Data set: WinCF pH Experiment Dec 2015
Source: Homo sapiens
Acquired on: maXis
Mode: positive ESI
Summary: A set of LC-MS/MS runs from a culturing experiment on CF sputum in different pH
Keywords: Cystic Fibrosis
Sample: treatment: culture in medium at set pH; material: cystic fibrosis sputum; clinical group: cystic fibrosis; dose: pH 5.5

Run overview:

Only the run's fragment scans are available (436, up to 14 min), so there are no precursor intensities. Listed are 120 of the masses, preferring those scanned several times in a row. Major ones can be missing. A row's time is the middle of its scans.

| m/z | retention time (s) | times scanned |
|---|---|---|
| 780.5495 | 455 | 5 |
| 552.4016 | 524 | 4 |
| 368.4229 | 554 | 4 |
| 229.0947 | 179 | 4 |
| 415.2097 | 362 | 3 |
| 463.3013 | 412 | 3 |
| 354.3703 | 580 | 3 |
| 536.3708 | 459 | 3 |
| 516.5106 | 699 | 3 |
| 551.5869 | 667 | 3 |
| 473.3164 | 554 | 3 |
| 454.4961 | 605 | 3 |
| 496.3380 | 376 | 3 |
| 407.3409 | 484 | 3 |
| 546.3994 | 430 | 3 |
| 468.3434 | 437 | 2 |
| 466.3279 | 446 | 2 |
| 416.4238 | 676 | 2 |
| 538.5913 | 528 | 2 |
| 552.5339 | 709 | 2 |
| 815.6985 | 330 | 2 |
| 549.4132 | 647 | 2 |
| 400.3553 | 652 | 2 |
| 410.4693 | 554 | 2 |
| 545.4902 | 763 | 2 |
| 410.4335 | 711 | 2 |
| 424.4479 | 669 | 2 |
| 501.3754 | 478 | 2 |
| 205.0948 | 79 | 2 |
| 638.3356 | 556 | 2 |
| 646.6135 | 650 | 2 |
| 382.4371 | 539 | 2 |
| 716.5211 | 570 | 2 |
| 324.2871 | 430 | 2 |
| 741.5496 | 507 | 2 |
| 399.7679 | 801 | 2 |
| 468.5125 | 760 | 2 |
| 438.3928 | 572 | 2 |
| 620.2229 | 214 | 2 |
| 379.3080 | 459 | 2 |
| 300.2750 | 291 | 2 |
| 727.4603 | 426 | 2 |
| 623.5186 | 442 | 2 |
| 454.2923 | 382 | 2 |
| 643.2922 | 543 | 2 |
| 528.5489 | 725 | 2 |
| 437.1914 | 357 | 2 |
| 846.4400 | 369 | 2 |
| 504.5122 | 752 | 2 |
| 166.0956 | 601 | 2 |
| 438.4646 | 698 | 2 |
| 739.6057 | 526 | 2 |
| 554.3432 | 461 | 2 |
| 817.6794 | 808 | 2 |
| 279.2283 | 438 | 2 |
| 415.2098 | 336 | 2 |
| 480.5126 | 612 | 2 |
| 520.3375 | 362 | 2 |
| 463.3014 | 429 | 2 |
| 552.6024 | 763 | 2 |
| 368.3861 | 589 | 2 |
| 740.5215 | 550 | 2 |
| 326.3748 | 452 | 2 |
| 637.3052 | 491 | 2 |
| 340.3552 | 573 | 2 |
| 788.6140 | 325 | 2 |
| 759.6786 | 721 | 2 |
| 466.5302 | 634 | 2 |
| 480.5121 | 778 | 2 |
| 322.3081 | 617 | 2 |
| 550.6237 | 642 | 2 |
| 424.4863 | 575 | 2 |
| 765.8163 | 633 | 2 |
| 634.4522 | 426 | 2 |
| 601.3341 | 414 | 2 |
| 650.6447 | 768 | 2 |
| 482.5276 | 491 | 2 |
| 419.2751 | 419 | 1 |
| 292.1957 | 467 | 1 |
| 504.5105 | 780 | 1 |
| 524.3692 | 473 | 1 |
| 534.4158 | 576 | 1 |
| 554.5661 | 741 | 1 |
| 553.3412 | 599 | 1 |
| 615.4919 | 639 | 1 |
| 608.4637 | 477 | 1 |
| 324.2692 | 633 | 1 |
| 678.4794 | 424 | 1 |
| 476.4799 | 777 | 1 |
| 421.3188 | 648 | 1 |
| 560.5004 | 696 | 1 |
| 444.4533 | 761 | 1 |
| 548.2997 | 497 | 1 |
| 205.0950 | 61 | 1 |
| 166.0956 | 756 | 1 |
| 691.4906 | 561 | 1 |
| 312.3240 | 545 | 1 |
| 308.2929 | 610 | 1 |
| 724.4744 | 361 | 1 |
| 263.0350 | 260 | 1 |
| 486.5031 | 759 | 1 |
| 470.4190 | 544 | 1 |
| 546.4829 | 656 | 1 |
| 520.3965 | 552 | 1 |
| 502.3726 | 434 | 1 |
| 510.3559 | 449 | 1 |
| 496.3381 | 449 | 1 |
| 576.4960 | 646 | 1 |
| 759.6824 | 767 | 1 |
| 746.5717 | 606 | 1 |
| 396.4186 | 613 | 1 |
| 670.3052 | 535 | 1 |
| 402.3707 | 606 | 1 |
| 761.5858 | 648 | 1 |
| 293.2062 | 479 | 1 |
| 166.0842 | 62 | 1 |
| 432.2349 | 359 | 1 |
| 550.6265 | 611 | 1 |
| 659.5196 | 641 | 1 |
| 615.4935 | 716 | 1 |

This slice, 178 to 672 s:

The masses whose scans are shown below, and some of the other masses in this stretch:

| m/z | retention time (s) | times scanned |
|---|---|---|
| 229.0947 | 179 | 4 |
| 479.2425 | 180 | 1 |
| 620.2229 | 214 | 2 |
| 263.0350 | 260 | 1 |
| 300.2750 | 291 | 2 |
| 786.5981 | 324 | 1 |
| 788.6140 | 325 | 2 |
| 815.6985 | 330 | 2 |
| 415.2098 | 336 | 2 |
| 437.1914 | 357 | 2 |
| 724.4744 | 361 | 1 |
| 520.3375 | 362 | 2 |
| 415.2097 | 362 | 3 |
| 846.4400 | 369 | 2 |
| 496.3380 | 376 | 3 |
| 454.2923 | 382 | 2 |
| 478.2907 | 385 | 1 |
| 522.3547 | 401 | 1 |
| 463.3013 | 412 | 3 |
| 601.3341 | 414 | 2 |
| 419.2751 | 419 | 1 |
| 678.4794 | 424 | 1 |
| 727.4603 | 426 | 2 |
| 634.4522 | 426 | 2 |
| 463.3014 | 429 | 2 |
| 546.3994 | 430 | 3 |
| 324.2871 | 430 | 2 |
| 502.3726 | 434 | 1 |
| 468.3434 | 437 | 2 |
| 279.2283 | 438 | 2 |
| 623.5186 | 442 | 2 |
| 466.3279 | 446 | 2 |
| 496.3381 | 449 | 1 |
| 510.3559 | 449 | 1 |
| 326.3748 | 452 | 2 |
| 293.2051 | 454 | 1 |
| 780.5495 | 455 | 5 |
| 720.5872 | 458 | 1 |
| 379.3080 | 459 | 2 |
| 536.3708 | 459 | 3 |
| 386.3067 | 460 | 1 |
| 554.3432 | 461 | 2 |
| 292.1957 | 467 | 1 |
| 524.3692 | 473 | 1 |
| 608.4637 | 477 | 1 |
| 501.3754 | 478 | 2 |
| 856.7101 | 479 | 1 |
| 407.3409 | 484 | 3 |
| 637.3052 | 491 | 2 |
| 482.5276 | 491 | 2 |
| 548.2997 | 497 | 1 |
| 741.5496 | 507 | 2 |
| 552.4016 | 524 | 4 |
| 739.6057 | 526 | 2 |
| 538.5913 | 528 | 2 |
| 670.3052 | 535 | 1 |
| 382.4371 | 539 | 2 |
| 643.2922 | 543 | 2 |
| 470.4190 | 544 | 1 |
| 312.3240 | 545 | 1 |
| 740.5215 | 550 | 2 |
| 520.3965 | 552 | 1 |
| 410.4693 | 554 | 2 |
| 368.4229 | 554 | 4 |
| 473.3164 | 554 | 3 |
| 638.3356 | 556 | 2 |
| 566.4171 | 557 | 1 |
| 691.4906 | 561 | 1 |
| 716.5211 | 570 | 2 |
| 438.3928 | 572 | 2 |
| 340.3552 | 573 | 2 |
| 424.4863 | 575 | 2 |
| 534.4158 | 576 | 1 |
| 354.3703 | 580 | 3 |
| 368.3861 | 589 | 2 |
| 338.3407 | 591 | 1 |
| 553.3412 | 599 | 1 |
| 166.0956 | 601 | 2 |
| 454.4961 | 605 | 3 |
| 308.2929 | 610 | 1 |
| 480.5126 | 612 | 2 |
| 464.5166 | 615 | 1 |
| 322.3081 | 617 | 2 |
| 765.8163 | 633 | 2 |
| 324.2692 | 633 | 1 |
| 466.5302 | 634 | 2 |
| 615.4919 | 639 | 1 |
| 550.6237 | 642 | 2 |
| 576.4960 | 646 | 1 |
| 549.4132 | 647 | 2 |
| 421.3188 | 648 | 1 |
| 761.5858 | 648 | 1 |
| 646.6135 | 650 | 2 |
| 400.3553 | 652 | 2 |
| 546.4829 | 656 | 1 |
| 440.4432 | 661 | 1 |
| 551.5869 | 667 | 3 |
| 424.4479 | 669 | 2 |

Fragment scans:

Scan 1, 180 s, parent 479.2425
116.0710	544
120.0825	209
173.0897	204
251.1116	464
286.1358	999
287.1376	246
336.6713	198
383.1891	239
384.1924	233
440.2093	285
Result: Low-mass fragments fit 116.0710 C5H10NO2+. No confident formula. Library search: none.

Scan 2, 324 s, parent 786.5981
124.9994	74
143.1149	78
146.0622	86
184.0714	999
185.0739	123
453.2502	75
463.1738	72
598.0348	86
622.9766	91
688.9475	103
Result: phosphatidylcholine; PC 36:2; C44H84NO8P; [M+H]+.
Assigned peaks:
124.9994 C2H6O4P+

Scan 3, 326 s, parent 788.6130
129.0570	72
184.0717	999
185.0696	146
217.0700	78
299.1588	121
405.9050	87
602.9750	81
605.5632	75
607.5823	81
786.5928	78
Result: Level 3: PC 36:1 | C44H86NO8P | [M+H]+. Only the total of carbons and double bonds is known.
Assigned peaks:
607.5823 C43H75O+
299.1588 C12H28O6P+

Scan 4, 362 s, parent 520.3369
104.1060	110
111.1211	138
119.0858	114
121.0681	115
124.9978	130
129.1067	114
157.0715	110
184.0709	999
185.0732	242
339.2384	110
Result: Lipid: LPC 18:2 (C26H50NO7P, [M+H]+).
Assigned peaks:
119.0858 C9H11+
104.1060 C5H14NO+

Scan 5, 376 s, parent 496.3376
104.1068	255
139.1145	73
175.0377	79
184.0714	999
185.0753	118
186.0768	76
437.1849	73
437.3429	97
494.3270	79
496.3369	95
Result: Fragments are those of a lysophosphatidylcholine. Mass fits LPC 16:0, C24H50NO7P, as [M+H]+. The spectrum gives chain length, not branching or attachment site.
Assigned peaks:
496.3369 C24H51NO7P+ (precursor)
175.0377 C10H7O3+
104.1068 C5H14NO+

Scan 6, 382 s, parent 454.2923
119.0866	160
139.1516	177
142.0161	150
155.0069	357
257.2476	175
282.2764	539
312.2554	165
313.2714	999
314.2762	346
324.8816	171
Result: lysophosphatidylethanolamine; LPE 16:0; C21H44NO7P; [M+H]+.
Assigned peaks:
313.2714 C19H37O3+
282.2764 C18H36NO+
257.2476 C16H33O2+

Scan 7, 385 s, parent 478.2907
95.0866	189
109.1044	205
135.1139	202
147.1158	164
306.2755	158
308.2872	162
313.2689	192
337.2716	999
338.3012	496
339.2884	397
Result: Fragments are those of a lysophosphatidylethanolamine. Mass fits LPE 18:2, C23H44NO7P, as [M+H]+.
Assigned peaks:
339.2884 C21H39O3+
337.2716 C21H37O3+
147.1158 C11H15+

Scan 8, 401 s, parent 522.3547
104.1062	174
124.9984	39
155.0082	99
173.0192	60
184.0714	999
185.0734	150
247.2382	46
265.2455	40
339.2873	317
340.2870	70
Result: Level 3: LPC 18:1 | C26H52NO7P | [M+H]+.
Assigned peaks:
339.2873 C21H39O3+
173.0192 C3H10O6P+
104.1062 C5H14NO+

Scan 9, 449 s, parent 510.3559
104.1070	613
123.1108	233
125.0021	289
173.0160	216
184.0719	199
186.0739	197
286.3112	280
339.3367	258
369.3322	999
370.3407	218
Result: Low-mass fragments fit 104.1070 C5H14NO+. Commonly read as 104.1070 (choline), though other structures fit. No confident formula. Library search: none.

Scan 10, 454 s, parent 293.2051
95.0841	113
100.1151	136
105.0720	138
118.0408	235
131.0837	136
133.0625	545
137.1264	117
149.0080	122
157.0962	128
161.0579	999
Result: No confident formula. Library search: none.

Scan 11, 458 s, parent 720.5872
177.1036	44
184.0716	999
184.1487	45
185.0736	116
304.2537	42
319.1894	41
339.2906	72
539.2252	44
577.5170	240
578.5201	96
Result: ether phosphatidylcholine; PC O-32:0; C40H82NO7P; [M+H]+.
Assigned peaks:
577.5170 C37H69O4+
319.1894 C19H27O4+

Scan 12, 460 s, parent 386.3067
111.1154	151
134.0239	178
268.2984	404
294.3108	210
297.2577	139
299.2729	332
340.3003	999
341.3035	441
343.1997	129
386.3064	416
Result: Precursor loses CH2O2 to 340.3003. Low-mass fragments fit 111.1154 C8H15+. No confident formula. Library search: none.

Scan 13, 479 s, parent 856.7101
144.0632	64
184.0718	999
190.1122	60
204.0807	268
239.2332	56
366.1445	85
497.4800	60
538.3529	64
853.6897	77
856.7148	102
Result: Lipid: PC O-42:2 (C50H98NO7P, [M+H]+).
Assigned peaks:
856.7148 C50H99NO7P+ (precursor)
204.0807 C15H10N+

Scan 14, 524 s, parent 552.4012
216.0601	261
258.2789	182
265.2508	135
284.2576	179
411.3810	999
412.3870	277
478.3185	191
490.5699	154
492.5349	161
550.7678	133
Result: Fragments are those of a lysophosphatidylethanolamine. Mass fits LPE 23:0, C28H58NO7P, as [M+H]+.
Assigned peaks:
411.3810 C26H51O3+
284.2576 C17H34NO2+
265.2508 C18H33O+
258.2789 C16H36NO+

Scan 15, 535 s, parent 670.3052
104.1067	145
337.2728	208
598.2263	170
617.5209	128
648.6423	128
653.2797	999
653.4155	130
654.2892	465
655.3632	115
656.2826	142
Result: Precursor loses NH3 to 653.2797. Low-mass fragments fit 104.1067 C5H14NO+. No confident formula. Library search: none.

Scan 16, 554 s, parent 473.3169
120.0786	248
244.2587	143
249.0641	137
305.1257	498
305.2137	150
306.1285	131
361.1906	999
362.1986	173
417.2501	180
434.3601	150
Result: Best ion formula, uncertain: C29H46O3P+. This scan alone may not settle the call.

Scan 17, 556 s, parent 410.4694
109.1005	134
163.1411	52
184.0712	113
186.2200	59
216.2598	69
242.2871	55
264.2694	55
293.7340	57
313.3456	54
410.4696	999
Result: Low-mass fragments fit 109.1005 C8H13+. No confident formula. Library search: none.

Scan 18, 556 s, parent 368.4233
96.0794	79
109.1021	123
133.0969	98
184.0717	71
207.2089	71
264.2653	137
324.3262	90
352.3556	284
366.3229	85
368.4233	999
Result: Best ion formula, uncertain: C25H54N+. This scan alone may not settle the call.

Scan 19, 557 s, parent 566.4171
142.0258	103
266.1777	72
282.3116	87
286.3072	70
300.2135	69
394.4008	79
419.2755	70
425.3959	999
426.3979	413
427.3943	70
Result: LPE 24:0, C29H60NO7P, [M+H]+; lysophosphatidylethanolamine by its class-specific fragments. The spectrum gives chain length, not branching or attachment site.
Assigned peaks:
425.3959 C27H53O3+
394.4008 C26H52NO+
142.0258 C2H9NO4P+

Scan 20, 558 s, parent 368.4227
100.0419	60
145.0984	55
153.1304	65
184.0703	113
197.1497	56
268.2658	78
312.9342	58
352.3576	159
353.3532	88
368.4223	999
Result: No confident formula. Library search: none.

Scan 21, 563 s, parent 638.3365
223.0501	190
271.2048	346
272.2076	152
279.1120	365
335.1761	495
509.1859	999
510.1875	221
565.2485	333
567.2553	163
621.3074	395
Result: Best ion formula, uncertain: C33H54NO7P2+. (p = 0.58).
Chance of each structure for C33H50O7P2 [M+NH4]+:
CC(C)(C)c1ccc(OP2OCC3(CO2)COP(=O)(Oc2ccc(C(C)(C)C)cc2C(C)(C)C)OC3)c(C(C)(C)C)c1 12%
none of these 88%
Assigned peaks:
621.3074 C33H51O7P2+ loss of NH3
565.2485 C29H43O7P2+ loss of C4H11N
509.1859 C25H35O7P2+
271.2048 C19H27O+

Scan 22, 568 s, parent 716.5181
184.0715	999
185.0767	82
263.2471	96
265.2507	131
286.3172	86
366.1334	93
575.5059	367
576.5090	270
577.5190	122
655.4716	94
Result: The ion is C39H75NO8P+. (p = 0.99). Likely class: Glycerophospholipids.
Assigned peaks:
655.4716 C37H68O7P+ loss of C2H7NO
577.5190 C37H69O4+
576.5090 C33H71NO4P+
265.2507 C18H33O+

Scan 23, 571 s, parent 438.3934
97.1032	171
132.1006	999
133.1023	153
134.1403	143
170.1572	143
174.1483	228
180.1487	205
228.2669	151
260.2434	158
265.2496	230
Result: Best ion formula, uncertain: C27H52NO3+. This scan alone may not settle the call. Much of the strong signal is not assigned to this ion.

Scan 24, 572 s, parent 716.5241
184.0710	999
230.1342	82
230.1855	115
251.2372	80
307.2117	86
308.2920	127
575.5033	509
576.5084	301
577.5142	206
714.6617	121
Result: The ion is C39H75NO8P+. This scan alone may not settle the call. (p = 0.93).
Assigned peaks:
577.5142 C37H69O4+
576.5084 C33H71NO4P+
575.5033 C37H67O4+
308.2920 C20H38NO+
251.2372 C17H31O+

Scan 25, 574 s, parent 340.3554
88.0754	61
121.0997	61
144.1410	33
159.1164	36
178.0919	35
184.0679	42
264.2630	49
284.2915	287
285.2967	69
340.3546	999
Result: C22H46NO+; most likely C22H45NO as [M+H]+. No structure assigned.

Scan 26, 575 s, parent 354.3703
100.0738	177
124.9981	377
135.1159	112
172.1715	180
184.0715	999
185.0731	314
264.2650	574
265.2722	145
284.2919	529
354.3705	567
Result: Low-mass fragments fit 135.1159 C10H15+. No confident formula. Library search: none.

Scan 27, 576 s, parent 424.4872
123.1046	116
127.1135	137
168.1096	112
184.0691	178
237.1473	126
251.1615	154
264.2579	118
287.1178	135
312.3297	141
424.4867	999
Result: Best ion formula, uncertain: C29H62N+. This scan alone may not settle the call. Much of the strong signal is not assigned to this ion.

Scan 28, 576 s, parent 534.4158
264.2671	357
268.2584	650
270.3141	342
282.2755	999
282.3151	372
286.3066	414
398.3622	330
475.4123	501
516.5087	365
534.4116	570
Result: No confident formula. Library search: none.

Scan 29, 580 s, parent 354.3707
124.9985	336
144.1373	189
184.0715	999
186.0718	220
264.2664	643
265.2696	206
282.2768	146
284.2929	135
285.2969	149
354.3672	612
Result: No confident formula. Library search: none.

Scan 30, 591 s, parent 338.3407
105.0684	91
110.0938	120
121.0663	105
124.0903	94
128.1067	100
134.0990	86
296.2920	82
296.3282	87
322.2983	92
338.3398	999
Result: Best ion formula, uncertain: C22H44NO+. This scan alone may not settle the call.

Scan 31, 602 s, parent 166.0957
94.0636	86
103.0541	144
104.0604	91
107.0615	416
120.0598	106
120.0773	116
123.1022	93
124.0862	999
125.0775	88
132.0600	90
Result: C8H12N3O+; most likely C8H11N3O as [M+H]+. No structure assigned. This scan alone may not settle the call. (p = 0.72).
Chance of each structure for C8H11N3O [M+H]+:
N-(4,6-dimethylpyrimidin-2-yl)acetamide, CC(=O)Nc1nc(C)cc(C)n1 13%
none of these 87%
Assigned peaks:
124.0862 C6H10N3+ loss of C2H2O

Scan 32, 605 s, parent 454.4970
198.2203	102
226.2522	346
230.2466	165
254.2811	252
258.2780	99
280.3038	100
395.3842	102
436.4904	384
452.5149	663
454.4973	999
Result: The ion is C30H64NO+. This scan alone may not settle the call.

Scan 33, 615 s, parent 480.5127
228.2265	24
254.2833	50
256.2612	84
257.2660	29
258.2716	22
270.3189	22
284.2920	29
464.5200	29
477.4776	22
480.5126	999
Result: Best ion formula, uncertain: C32H66NO+.

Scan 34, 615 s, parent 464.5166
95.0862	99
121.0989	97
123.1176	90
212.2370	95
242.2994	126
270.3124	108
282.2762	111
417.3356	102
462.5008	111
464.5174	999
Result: Best ion formula, uncertain: C32H66N+. This ion alone may not settle the call.

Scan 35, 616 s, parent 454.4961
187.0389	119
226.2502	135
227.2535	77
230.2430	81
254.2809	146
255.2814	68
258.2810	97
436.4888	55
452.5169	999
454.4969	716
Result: Best ion formula, uncertain: C30H64NO+. This scan alone may not settle the call. Much of the strong signal is not assigned to this ion.

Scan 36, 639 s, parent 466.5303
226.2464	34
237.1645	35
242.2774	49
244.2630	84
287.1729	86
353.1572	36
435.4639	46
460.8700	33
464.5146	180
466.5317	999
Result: Best ion formula, uncertain: C32H68N+. This scan alone may not settle the call.

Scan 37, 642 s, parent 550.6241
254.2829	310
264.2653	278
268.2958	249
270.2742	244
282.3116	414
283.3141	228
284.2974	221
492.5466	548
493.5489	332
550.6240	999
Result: Best ion formula, uncertain: C38H80N+. Much of the strong signal is not assigned to this ion.

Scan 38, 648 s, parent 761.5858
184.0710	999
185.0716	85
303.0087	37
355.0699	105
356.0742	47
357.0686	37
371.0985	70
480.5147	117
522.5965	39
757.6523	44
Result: Best ion formula, uncertain: C42H83NO8P+. What was isolated is the M+1 isotope of that ion. (p = 0.55)

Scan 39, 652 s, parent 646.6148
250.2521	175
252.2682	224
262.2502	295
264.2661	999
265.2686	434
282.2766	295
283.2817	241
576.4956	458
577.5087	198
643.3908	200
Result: The ion is C42H80NO3+. This scan alone may not settle the call.

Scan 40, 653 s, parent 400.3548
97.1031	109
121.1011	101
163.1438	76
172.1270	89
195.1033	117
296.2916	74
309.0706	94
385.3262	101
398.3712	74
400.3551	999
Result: Best ion formula, uncertain: C27H46NO+. This scan alone may not settle the call.

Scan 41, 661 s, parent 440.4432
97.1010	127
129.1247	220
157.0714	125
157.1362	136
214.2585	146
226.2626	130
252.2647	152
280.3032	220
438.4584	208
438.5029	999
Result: Low-mass fragments fit 97.1010 C7H13+. No confident formula. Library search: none.

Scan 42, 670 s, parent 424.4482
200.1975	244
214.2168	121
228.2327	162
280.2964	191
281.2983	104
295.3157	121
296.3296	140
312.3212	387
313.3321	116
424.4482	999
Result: Best ion formula, uncertain: C28H58NO+. This scan alone may not settle the call.

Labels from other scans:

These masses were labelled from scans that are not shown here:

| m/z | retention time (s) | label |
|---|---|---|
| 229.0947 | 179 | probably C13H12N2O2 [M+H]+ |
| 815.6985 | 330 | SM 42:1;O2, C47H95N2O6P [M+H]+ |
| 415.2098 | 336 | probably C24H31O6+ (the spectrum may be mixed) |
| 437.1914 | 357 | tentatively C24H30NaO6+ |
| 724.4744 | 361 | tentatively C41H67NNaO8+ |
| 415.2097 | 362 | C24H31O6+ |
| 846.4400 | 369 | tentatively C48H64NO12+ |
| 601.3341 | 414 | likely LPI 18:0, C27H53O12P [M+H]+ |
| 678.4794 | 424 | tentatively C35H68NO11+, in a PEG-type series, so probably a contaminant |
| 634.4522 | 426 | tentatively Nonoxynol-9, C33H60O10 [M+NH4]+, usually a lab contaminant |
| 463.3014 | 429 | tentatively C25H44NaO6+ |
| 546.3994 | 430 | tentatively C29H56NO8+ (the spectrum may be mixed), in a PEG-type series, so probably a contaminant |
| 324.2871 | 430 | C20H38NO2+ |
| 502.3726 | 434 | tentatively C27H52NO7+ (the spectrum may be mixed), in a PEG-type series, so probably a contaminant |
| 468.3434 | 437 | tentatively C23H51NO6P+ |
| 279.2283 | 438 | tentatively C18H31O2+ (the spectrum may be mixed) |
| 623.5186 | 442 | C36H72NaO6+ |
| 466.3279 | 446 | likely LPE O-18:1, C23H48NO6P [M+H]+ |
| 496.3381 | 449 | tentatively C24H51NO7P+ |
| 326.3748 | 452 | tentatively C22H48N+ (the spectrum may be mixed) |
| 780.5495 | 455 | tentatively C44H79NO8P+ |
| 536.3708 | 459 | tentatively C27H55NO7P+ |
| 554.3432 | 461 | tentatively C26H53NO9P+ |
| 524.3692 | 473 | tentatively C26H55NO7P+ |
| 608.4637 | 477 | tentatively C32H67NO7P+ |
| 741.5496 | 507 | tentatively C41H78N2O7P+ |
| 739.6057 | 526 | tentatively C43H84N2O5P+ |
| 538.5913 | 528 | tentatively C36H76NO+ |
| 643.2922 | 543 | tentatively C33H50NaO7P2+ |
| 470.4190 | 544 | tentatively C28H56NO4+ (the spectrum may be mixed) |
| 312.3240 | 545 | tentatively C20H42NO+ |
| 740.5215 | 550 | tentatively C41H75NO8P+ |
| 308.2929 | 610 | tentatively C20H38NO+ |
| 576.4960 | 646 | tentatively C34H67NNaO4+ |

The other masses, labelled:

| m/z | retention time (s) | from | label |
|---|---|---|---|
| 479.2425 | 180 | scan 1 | no label |
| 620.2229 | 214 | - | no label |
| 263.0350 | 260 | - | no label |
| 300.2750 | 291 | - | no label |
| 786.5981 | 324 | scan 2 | PC 36:2, C44H84NO8P [M+H]+ |
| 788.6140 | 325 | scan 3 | PC 36:1, C44H86NO8P [M+H]+ |
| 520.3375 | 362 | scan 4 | LPC 18:2, C26H50NO7P [M+H]+ |
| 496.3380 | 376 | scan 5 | LPC 16:0, C24H50NO7P [M+H]+ |
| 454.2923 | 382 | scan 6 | LPE 16:0, C21H44NO7P [M+H]+ |
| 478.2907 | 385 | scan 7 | LPE 18:2, C23H44NO7P [M+H]+ |
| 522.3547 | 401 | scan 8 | LPC 18:1, C26H52NO7P [M+H]+ |
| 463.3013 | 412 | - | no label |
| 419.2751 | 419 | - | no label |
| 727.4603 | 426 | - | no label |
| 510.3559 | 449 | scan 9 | no label |
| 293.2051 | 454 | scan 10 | no label |
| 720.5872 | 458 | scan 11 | PC O-32:0, C40H82NO7P [M+H]+ |
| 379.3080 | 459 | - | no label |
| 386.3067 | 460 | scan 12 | no label |
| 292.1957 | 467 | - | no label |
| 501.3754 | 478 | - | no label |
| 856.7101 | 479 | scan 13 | PC O-42:2, C50H98NO7P [M+H]+ |
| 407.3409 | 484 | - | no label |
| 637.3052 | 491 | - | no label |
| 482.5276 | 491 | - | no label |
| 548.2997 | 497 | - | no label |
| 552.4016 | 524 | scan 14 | LPE 23:0, C28H58NO7P [M+H]+ |
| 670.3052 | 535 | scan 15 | no label |
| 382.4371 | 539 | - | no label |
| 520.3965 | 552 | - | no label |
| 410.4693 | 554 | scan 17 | no label |
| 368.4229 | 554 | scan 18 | tentatively C25H54N+ |
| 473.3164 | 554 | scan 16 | tentatively C29H46O3P+ |
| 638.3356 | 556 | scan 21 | tentatively C33H54NO7P2+ |
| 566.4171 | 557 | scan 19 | LPE 24:0, C29H60NO7P [M+H]+ |
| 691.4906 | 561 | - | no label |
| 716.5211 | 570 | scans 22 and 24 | C39H75NO8P+ |
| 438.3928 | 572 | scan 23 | tentatively C27H52NO3+ (the spectrum may be mixed) |
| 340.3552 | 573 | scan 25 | probably C22H45NO [M+H]+ |
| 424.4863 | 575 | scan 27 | tentatively C29H62N+ (the spectrum may be mixed) |
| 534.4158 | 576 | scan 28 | no label |
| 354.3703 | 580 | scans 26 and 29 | no label |
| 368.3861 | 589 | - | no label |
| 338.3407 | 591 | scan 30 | tentatively C22H44NO+ |
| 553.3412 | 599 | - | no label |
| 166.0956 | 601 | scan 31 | probably C8H11N3O [M+H]+ |
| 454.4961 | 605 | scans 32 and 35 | probably C30H64NO+ |
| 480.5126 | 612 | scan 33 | tentatively C32H66NO+ |
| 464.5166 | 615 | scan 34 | tentatively C32H66N+ |
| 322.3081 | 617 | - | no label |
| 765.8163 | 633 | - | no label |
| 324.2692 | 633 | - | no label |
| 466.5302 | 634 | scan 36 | tentatively C32H68N+ |
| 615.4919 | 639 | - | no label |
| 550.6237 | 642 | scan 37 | tentatively C38H80N+ (the spectrum may be mixed) |
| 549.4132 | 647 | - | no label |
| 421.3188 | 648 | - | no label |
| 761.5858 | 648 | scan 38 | perhaps an isotope peak of C42H83NO8P+ |
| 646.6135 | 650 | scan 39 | probably C42H80NO3+ |
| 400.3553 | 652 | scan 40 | tentatively C27H46NO+ |
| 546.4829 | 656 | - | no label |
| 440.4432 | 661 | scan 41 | no label |
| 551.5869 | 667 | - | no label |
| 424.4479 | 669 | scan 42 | tentatively C28H58NO+ |